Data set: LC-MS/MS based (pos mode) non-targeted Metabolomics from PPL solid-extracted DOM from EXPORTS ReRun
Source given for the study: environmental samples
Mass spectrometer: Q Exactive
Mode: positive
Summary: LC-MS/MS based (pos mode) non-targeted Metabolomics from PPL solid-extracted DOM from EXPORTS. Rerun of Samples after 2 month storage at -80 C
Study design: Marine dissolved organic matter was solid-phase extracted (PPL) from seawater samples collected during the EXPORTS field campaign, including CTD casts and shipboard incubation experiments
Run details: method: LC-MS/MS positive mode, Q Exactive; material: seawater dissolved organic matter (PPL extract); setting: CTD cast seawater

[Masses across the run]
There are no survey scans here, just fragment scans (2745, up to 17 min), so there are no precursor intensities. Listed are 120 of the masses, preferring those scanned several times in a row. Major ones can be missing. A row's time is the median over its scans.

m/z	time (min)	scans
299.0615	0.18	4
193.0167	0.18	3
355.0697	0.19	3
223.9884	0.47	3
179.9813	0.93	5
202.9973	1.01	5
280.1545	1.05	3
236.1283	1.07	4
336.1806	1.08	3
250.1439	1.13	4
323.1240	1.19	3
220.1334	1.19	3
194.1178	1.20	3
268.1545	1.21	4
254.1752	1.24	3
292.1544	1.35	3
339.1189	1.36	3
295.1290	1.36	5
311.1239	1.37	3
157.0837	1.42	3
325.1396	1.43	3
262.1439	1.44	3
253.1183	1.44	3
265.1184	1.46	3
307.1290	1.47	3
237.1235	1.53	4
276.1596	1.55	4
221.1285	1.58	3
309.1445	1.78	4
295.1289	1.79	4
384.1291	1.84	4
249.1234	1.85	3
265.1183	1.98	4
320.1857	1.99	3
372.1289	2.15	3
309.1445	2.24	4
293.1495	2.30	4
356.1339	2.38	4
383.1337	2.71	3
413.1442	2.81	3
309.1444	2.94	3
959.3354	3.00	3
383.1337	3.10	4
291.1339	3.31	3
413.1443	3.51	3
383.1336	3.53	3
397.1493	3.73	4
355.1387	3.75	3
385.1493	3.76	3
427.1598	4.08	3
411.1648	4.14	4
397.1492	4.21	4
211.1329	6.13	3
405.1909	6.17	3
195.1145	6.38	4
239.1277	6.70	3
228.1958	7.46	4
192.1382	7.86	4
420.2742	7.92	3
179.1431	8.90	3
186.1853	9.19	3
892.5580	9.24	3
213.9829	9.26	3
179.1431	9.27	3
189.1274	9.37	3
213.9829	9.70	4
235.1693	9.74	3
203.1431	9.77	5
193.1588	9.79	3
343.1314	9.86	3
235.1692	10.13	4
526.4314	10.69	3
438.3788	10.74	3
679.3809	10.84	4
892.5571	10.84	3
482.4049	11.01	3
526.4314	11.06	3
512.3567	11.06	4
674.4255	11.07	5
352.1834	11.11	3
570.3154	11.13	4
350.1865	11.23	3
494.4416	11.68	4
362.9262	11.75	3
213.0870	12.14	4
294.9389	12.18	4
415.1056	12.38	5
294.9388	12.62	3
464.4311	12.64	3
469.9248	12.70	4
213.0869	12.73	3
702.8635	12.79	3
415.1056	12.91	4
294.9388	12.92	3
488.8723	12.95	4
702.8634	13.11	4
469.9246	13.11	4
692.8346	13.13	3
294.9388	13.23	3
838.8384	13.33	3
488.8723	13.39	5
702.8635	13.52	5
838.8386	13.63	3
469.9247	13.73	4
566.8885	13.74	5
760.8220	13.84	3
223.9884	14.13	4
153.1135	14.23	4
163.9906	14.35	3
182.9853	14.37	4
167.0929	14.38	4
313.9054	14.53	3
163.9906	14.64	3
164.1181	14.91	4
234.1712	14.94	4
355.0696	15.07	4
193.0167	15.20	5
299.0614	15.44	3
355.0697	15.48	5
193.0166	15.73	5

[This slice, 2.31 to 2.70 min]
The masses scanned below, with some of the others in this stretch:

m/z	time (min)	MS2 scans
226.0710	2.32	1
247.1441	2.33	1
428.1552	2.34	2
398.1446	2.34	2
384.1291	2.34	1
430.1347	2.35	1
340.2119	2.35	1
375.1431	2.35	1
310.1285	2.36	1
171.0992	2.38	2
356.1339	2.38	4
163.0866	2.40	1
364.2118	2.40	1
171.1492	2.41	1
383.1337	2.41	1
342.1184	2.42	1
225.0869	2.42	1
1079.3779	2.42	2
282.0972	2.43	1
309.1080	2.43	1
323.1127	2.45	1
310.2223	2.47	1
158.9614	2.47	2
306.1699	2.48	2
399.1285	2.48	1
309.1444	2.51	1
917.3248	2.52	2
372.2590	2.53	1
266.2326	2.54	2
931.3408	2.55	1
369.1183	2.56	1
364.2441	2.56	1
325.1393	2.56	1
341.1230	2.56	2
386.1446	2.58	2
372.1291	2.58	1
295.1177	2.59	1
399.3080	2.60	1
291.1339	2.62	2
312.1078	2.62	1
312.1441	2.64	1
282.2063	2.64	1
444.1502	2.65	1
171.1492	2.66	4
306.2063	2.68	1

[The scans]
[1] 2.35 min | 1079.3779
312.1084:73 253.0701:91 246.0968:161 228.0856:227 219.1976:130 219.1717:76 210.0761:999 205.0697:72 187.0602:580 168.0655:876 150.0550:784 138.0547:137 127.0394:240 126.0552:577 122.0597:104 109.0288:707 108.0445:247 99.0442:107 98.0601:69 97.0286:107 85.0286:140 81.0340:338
Small ions: 168.0655 C8H10NO3+, 150.0550 C8H8NO2+, 127.0394 C6H7O3+, 126.0552 C6H8NO2+, 109.0288 C6H5O2+, 108.0445 C6H6NO+, 99.0442 C5H7O2+, 98.0601 C5H8NO+, 97.0286 C5H5O2+, 85.0286 C4H5O2+, 81.0340 C5H5O+. No confident formula. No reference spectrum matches.

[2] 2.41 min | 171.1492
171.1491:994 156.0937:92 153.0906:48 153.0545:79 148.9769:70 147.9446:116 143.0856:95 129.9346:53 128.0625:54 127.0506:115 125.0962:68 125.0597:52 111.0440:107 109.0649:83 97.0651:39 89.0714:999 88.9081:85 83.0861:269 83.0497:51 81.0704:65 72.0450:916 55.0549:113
Likely formula C9H18N2O ([M+H]+, ion C9H19N2O+). A better scan would help confirm this. Confidence 0.89.
Structure candidates for C9H18N2O [M+H]+, most likely first: 39% 3-Cyclohexyl-1,1-dimethylurea, CN(C)C(=O)NC1CCCCC1; 61% not listed
Assigned peaks: m/z 55.0549 C4H7+; m/z 72.0450 C3H6NO+ (loss of C6H13N); m/z 81.0704 C6H9+ (loss of C3H10N2O); m/z 83.0497 C5H7O+ (loss of C4H12N2); m/z 83.0861 C6H11+ (loss of C3H8N2O); m/z 89.0714 C3H9N2O+ (loss of C6H10); m/z 125.0962 C8H13O+ (loss of CH6N2); m/z 171.1491 C9H19N2O+ (precursor)

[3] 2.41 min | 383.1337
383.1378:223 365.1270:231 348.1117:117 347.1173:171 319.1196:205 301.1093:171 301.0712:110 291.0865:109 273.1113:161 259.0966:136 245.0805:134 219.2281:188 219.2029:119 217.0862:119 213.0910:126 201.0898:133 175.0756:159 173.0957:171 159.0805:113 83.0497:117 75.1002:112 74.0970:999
Likely formula C18H22O9 ([M+H]+, ion C18H23O9+).

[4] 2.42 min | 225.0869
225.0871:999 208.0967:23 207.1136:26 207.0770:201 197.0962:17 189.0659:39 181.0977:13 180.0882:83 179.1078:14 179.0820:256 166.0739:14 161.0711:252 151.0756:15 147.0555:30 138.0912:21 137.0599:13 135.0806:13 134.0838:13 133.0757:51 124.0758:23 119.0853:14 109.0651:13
Likely formula C10H12N2O4 ([M+H]+, ion C10H13N2O4+). Confidence 0.89.
Structure candidates for C10H12N2O4 [M+H]+, most likely first: 22% 3-[5-(2-carboxyethyl)pyrazin-2-yl]propanoic acid, O=C(O)CCc1cnc(CCC(=O)O)cn1; 78% not listed
Assigned peaks: m/z 109.0651 C7H9O+; m/z 119.0853 C9H11+; m/z 124.0758 C7H10NO+; m/z 133.0757 C8H9N2+ (loss of C2H4O4); m/z 137.0599 C8H9O2+ (loss of C2H4N2O2); m/z 138.0912 C8H12NO+ (loss of C2HNO3); m/z 147.0555 C8H7N2O+ (loss of C2H6O3); m/z 151.0756 C9H11O2+ (loss of CH2N2O2); m/z 161.0711 C9H9N2O+ (loss of CH2O2 + H2O); m/z 179.0820 C9H11N2O2+ (loss of CH2O2); m/z 181.0977 C9H13N2O2+ (loss of CO2); m/z 189.0659 C10H9N2O2+ (loss of 2 H2O); m/z 207.0770 C10H11N2O3+ (loss of H2O); m/z 225.0871 C10H13N2O4+ (precursor)

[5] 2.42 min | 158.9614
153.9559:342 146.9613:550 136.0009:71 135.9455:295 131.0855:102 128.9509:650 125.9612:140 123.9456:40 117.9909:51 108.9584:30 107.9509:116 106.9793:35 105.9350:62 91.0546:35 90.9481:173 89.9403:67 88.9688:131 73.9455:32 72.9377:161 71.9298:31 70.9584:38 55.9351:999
Likely salt cluster ion. Confidence 0.80.

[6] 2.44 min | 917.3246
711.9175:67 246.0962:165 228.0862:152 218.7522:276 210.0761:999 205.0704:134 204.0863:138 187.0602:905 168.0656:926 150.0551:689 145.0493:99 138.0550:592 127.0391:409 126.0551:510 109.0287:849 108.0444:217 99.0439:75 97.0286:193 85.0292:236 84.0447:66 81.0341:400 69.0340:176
Likely formula C36H56N2O25 ([M+H]+, ion C36H57N2O25+). Confidence 0.71.
Assigned peaks: m/z 69.0340 C4H5O+; m/z 81.0341 C5H5O+; m/z 84.0447 C4H6NO+; m/z 85.0292 C4H5O2+; m/z 97.0286 C5H5O2+; m/z 99.0439 C5H7O2+; m/z 108.0444 C6H6NO+; m/z 109.0287 C6H5O2+; m/z 126.0551 C6H8NO2+; m/z 127.0391 C6H7O3+; m/z 138.0550 C7H8NO2+; m/z 145.0493 C6H9O4+; m/z 150.0551 C8H8NO2+; m/z 168.0656 C8H10NO3+; m/z 187.0602 C8H11O5+; m/z 204.0863 C8H14NO5+; m/z 205.0704 C8H13O6+; m/z 210.0761 C10H12NO4+

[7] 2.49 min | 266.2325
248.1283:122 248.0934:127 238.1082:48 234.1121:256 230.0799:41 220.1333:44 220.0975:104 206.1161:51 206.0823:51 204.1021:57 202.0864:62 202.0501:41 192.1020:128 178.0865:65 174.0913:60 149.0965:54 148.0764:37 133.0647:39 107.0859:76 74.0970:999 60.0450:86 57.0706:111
Ion formula probably C13H32NO4+. The call may need more than this one scan. Confidence 0.57.
Assigned peaks: m/z 57.0706 C4H9+; m/z 107.0859 C8H11+

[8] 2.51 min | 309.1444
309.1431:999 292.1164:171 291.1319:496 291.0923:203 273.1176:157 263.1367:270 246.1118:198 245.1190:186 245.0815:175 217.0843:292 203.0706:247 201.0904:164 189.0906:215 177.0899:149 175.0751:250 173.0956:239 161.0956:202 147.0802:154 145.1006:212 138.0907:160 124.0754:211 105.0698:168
Small ions: 105.0698 C8H9+. No confident formula. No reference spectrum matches.

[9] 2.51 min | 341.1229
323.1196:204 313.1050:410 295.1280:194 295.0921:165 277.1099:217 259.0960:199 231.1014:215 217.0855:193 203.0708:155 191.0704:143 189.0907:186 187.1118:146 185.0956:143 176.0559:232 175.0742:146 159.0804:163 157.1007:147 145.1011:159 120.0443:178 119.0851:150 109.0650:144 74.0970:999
Likely formula C16H20O8 ([M+H]+, ion C16H21O8+). A better scan would help confirm this. Confidence 0.82.
Assigned peaks: m/z 109.0650 C7H9O+; m/z 119.0851 C9H11+; m/z 145.1011 C11H13+; m/z 157.1007 C12H13+; m/z 159.0804 C11H11O+; m/z 185.0956 C13H13O+; m/z 187.1118 C13H15O+; m/z 189.0907 C12H13O2+; m/z 191.0704 C11H11O3+; m/z 203.0708 C12H11O3+; m/z 217.0855 C13H13O3+; m/z 231.1014 C14H15O3+

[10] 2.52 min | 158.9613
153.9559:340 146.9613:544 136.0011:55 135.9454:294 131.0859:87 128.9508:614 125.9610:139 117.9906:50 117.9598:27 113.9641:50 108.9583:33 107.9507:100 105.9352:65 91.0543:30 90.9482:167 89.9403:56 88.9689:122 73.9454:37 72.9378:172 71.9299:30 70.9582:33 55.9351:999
Likely salt cluster ion. Confidence 0.80.

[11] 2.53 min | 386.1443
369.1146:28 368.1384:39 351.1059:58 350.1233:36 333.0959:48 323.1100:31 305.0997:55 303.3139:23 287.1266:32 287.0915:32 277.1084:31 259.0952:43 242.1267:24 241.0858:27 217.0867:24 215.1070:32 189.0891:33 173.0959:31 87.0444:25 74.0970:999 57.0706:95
Ion formula probably C17H24NO9+. A better scan would help confirm this. Confidence 0.77.
Assigned peaks: m/z 57.0706 C4H9+

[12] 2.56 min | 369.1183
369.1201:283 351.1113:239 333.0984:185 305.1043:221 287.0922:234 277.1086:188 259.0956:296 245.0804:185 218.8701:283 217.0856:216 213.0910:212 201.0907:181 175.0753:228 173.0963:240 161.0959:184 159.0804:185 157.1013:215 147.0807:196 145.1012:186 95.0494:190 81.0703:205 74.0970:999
Likely formula C17H20O9 ([M+H]+, ion C17H21O9+). Confidence 0.84.
Assigned peaks: m/z 81.0703 C6H9+; m/z 95.0494 C6H7O+; m/z 145.1012 C11H13+; m/z 147.0807 C10H11O+; m/z 157.1013 C12H13+; m/z 159.0804 C11H11O+; m/z 161.0959 C11H13O+; m/z 173.0963 C12H13O+; m/z 175.0753 C11H11O2+; m/z 201.0907 C13H13O2+; m/z 213.0910 C14H13O2+; m/z 217.0856 C13H13O3+; m/z 277.1086 C15H17O5+ (loss of C2H4O4); m/z 287.0922 C16H15O5+; m/z 333.0984 C17H17O7+ (loss of 2 H2O); m/z 369.1201 C17H21O9+ (precursor)

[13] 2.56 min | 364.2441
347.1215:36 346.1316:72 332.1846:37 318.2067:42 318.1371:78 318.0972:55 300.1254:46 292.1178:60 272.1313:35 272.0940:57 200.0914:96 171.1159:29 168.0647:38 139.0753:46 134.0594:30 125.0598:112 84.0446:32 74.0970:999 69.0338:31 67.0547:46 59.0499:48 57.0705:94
Small ions: 125.0598 C7H9O2+, 74.0970 C4H12N+, 57.0705 C4H9+. Candidate ion formulas, none certain: C16H34N3O6+, score 0.23. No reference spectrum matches.

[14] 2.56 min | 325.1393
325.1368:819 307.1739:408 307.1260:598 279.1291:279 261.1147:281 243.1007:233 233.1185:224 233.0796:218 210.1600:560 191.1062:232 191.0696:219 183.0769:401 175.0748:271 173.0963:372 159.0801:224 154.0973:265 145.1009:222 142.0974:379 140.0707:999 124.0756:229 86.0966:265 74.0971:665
Small ions: 140.0707 C7H10NO2+, 124.0756 C7H10NO+, 86.0966 C5H12N+, 74.0971 C4H12N+. Commonly read as 86.0966 (leucine or isoleucine immonium), though other structures fit. No confident formula. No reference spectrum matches.

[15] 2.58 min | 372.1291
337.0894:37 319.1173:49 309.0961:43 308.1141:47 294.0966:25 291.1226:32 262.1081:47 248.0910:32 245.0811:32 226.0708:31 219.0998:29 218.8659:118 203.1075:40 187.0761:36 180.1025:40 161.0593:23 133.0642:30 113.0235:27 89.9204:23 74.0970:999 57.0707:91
Ion formula probably C16H22NO9+. A better scan would help confirm this. Confidence 0.73.
Assigned peaks: m/z 57.0707 C4H9+; m/z 262.1081 C14H16NO4+; m/z 308.1141 C15H18NO6+ (loss of CH2O2 + H2O)

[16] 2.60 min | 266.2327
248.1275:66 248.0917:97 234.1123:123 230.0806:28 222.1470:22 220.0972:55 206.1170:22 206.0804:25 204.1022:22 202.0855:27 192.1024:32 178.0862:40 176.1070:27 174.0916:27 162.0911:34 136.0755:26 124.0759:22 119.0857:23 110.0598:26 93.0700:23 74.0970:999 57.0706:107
Ion formula probably C13H32NO4+. The call may need more than this one scan. Confidence 0.72.
Assigned peaks: m/z 57.0706 C4H9+

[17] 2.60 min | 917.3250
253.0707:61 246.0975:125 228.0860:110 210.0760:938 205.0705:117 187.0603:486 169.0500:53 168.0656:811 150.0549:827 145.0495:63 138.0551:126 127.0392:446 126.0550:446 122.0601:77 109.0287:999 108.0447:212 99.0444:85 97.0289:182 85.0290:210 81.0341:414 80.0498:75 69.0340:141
Ion formula probably C36H57N2O25+. Confidence 0.71.
Assigned peaks: m/z 69.0340 C4H5O+; m/z 80.0498 C5H6N+; m/z 81.0341 C5H5O+; m/z 85.0290 C4H5O2+; m/z 97.0289 C5H5O2+; m/z 99.0444 C5H7O2+; m/z 108.0447 C6H6NO+; m/z 109.0287 C6H5O2+; m/z 122.0601 C7H8NO+; m/z 126.0550 C6H8NO2+; m/z 127.0392 C6H7O3+; m/z 138.0551 C7H8NO2+; m/z 145.0495 C6H9O4+; m/z 150.0549 C8H8NO2+; m/z 168.0656 C8H10NO3+; m/z 169.0500 C8H9O4+; m/z 187.0603 C8H11O5+; m/z 205.0705 C8H13O6+; m/z 210.0760 C10H12NO4+; m/z 246.0975 C10H16NO6+; m/z 253.0707 C12H13O6+

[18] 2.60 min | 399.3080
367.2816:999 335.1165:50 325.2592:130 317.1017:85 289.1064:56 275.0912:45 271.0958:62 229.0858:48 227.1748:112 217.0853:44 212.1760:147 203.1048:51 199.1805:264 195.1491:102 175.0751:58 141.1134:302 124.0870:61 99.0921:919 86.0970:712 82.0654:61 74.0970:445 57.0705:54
Losses from the precursor: CH4O to 367.2816. Small ions: 141.1134 C6H13N4+, 124.0870 C6H10N3+, 99.0921 C5H11N2+, 86.0970 C5H12N+, 82.0654 C5H8N+, 74.0970 C4H12N+. Commonly read as 86.0970 (leucine or isoleucine immonium), though other structures fit. Candidate ion formulas, none certain: C19H39N6O3+, score 0.11. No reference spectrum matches.

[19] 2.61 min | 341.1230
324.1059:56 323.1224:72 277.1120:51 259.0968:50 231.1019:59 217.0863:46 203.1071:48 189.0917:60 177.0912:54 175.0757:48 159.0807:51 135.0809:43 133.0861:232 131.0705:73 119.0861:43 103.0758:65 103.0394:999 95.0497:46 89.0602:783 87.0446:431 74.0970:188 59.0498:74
Likely formula C16H20O8 ([M+H]+, ion C16H21O8+). Confidence 0.87.
Assigned peaks: m/z 59.0498 C3H7O+; m/z 87.0446 C4H7O2+; m/z 89.0602 C4H9O2+; m/z 95.0497 C6H7O+; m/z 103.0394 C4H7O3+; m/z 103.0758 C5H11O2+; m/z 119.0861 C9H11+; m/z 131.0705 C6H11O3+; m/z 133.0861 C6H13O3+; m/z 135.0809 C9H11O+; m/z 159.0807 C11H11O+; m/z 175.0757 C11H11O2+; m/z 177.0912 C11H13O2+; m/z 189.0917 C12H13O2+; m/z 203.1071 C13H15O2+; m/z 217.0863 C13H13O3+; m/z 231.1019 C14H15O3+; m/z 259.0968 C15H15O4+

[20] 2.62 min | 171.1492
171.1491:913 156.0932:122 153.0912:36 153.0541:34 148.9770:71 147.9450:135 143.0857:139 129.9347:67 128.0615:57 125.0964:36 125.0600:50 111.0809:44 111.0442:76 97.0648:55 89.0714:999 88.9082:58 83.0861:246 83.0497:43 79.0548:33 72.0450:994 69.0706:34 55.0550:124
Tentatively 3-Cyclohexyl-1,1-dimethylurea, CN(C)C(=O)NC1CCCCC1 (C9H18N2O, [M+H]+). Confidence 0.53.
Structure candidates for C9H18N2O [M+H]+, most likely first: 53% 3-Cyclohexyl-1,1-dimethylurea, CN(C)C(=O)NC1CCCCC1; 47% not listed
Assigned peaks: m/z 55.0550 C4H7+; m/z 72.0450 C3H6NO+ (loss of C6H13N); m/z 83.0497 C5H7O+ (loss of C4H12N2); m/z 83.0861 C6H11+ (loss of C3H8N2O); m/z 89.0714 C3H9N2O+ (loss of C6H10); m/z 97.0648 C6H9O+ (loss of C3H10N2); m/z 111.0809 C7H11O+ (loss of C2H8N2); m/z 171.1491 C9H19N2O+ (precursor)

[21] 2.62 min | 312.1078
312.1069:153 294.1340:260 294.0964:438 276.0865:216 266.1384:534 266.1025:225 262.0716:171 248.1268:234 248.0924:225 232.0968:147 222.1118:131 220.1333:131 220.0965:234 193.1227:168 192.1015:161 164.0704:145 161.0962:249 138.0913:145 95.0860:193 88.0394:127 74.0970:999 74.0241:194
Likely formula C14H17NO7 ([M+H]+, ion C14H18NO7+). Confidence 0.83.
Assigned peaks: m/z 74.0241 C2H4NO2+; m/z 74.0970 C4H12N+; m/z 88.0394 C3H6NO2+; m/z 95.0860 C7H11+; m/z 138.0913 C8H12NO+; m/z 161.0962 C11H13O+; m/z 164.0704 C9H10NO2+; m/z 192.1015 C11H14NO2+; m/z 193.1227 C12H17O2+; m/z 220.0965 C12H14NO3+ (loss of C2H4O4); m/z 232.0968 C13H14NO3+ (loss of CH4O4); m/z 248.0924 C13H14NO4+ (loss of CH2O2 + H2O); m/z 262.0716 C13H12NO5+; m/z 266.1025 C13H16NO5+ (loss of CH2O2); m/z 276.0865 C14H14NO5+ (loss of 2 H2O); m/z 312.1069 C14H18NO7+ (precursor)

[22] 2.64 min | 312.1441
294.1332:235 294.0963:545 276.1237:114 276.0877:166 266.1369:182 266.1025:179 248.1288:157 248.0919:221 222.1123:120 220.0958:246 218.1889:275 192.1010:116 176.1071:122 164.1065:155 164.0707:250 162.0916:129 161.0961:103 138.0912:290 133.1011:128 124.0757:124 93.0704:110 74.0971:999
Likely formula C15H21NO6 ([M+H]+, ion C15H22NO6+). Confidence 0.76.
Assigned peaks: m/z 74.0971 C4H12N+; m/z 93.0704 C7H9+; m/z 124.0757 C7H10NO+; m/z 133.1011 C10H13+; m/z 138.0912 C8H12NO+; m/z 161.0961 C11H13O+; m/z 162.0916 C10H12NO+; m/z 164.0707 C9H10NO2+; m/z 164.1065 C10H14NO+; m/z 176.1071 C11H14NO+; m/z 222.1123 C12H16NO3+ (loss of C3H6O3); m/z 248.0919 C13H14NO4+; m/z 248.1288 C14H18NO3+ (loss of CH2O2 + H2O); m/z 266.1025 C13H16NO5+ (loss of C2H6O); m/z 276.1237 C15H18NO4+ (loss of 2 H2O)

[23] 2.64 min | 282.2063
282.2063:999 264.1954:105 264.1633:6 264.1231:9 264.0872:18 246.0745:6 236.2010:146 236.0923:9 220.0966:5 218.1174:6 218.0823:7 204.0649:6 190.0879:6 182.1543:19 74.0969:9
The ion is C16H28NO3+. Confidence 0.99.
Assigned peaks: m/z 74.0969 C4H12N+; m/z 182.1543 C11H20NO+; m/z 236.2010 C15H26NO+ (loss of CH2O2); m/z 282.2063 C16H28NO3+ (precursor)

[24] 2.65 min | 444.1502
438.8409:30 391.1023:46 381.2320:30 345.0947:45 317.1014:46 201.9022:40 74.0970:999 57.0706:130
Small ions: 74.0970 C4H12N+. No confident formula. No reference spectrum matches.

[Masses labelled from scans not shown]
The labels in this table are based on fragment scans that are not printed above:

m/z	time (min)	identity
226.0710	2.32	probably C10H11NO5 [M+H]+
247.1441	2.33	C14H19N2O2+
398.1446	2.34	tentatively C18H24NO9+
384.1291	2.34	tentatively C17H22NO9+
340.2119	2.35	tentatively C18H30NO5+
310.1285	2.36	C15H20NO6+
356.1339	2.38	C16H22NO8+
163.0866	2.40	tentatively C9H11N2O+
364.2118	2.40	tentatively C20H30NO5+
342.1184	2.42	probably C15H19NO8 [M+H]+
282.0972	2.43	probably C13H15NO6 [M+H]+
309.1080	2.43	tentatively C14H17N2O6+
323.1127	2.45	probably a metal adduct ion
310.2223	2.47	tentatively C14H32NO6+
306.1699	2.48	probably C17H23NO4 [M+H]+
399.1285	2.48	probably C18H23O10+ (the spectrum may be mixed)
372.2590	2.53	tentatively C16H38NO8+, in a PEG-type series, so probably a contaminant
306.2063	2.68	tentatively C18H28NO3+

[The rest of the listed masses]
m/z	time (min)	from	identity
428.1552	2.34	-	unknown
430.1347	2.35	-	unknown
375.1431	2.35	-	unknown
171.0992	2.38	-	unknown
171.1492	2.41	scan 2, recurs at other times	probably C9H18N2O [M+H]+ (perhaps background, or a peak's tail)
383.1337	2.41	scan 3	probably C18H22O9 [M+H]+
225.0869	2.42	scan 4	probably C10H12N2O4 [M+H]+
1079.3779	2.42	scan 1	unknown
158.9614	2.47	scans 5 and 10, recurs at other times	probably a salt cluster ion (perhaps background, or a peak's tail)
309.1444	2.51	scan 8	unknown
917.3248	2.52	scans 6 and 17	probably C36H56N2O25 [M+H]+
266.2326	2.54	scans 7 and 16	tentatively C13H32NO4+
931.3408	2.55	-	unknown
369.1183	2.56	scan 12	probably C17H20O9 [M+H]+
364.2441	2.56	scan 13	unknown
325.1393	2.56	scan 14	unknown
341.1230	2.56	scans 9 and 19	probably C16H20O8 [M+H]+
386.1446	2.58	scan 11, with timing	probably [M+NH4]+ of the molecule that gives 369.1183 (C17H20O9)
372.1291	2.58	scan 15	tentatively C16H22NO9+
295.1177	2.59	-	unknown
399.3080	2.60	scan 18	unknown
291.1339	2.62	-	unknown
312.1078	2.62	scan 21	probably C14H17NO7 [M+H]+
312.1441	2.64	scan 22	probably C15H21NO6 [M+H]+
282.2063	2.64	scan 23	C16H28NO3+
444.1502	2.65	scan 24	unknown
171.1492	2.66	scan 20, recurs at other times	tentatively 3-Cyclohexyl-1,1-dimethylurea, C9H18N2O [M+H]+ (perhaps background, or a peak's tail)

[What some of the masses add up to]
- At 2.56 min, 2 masses probably come from one molecule, C17H20O9: 369.1183 [M+H]+ and 386.1446 [M+NH4]+.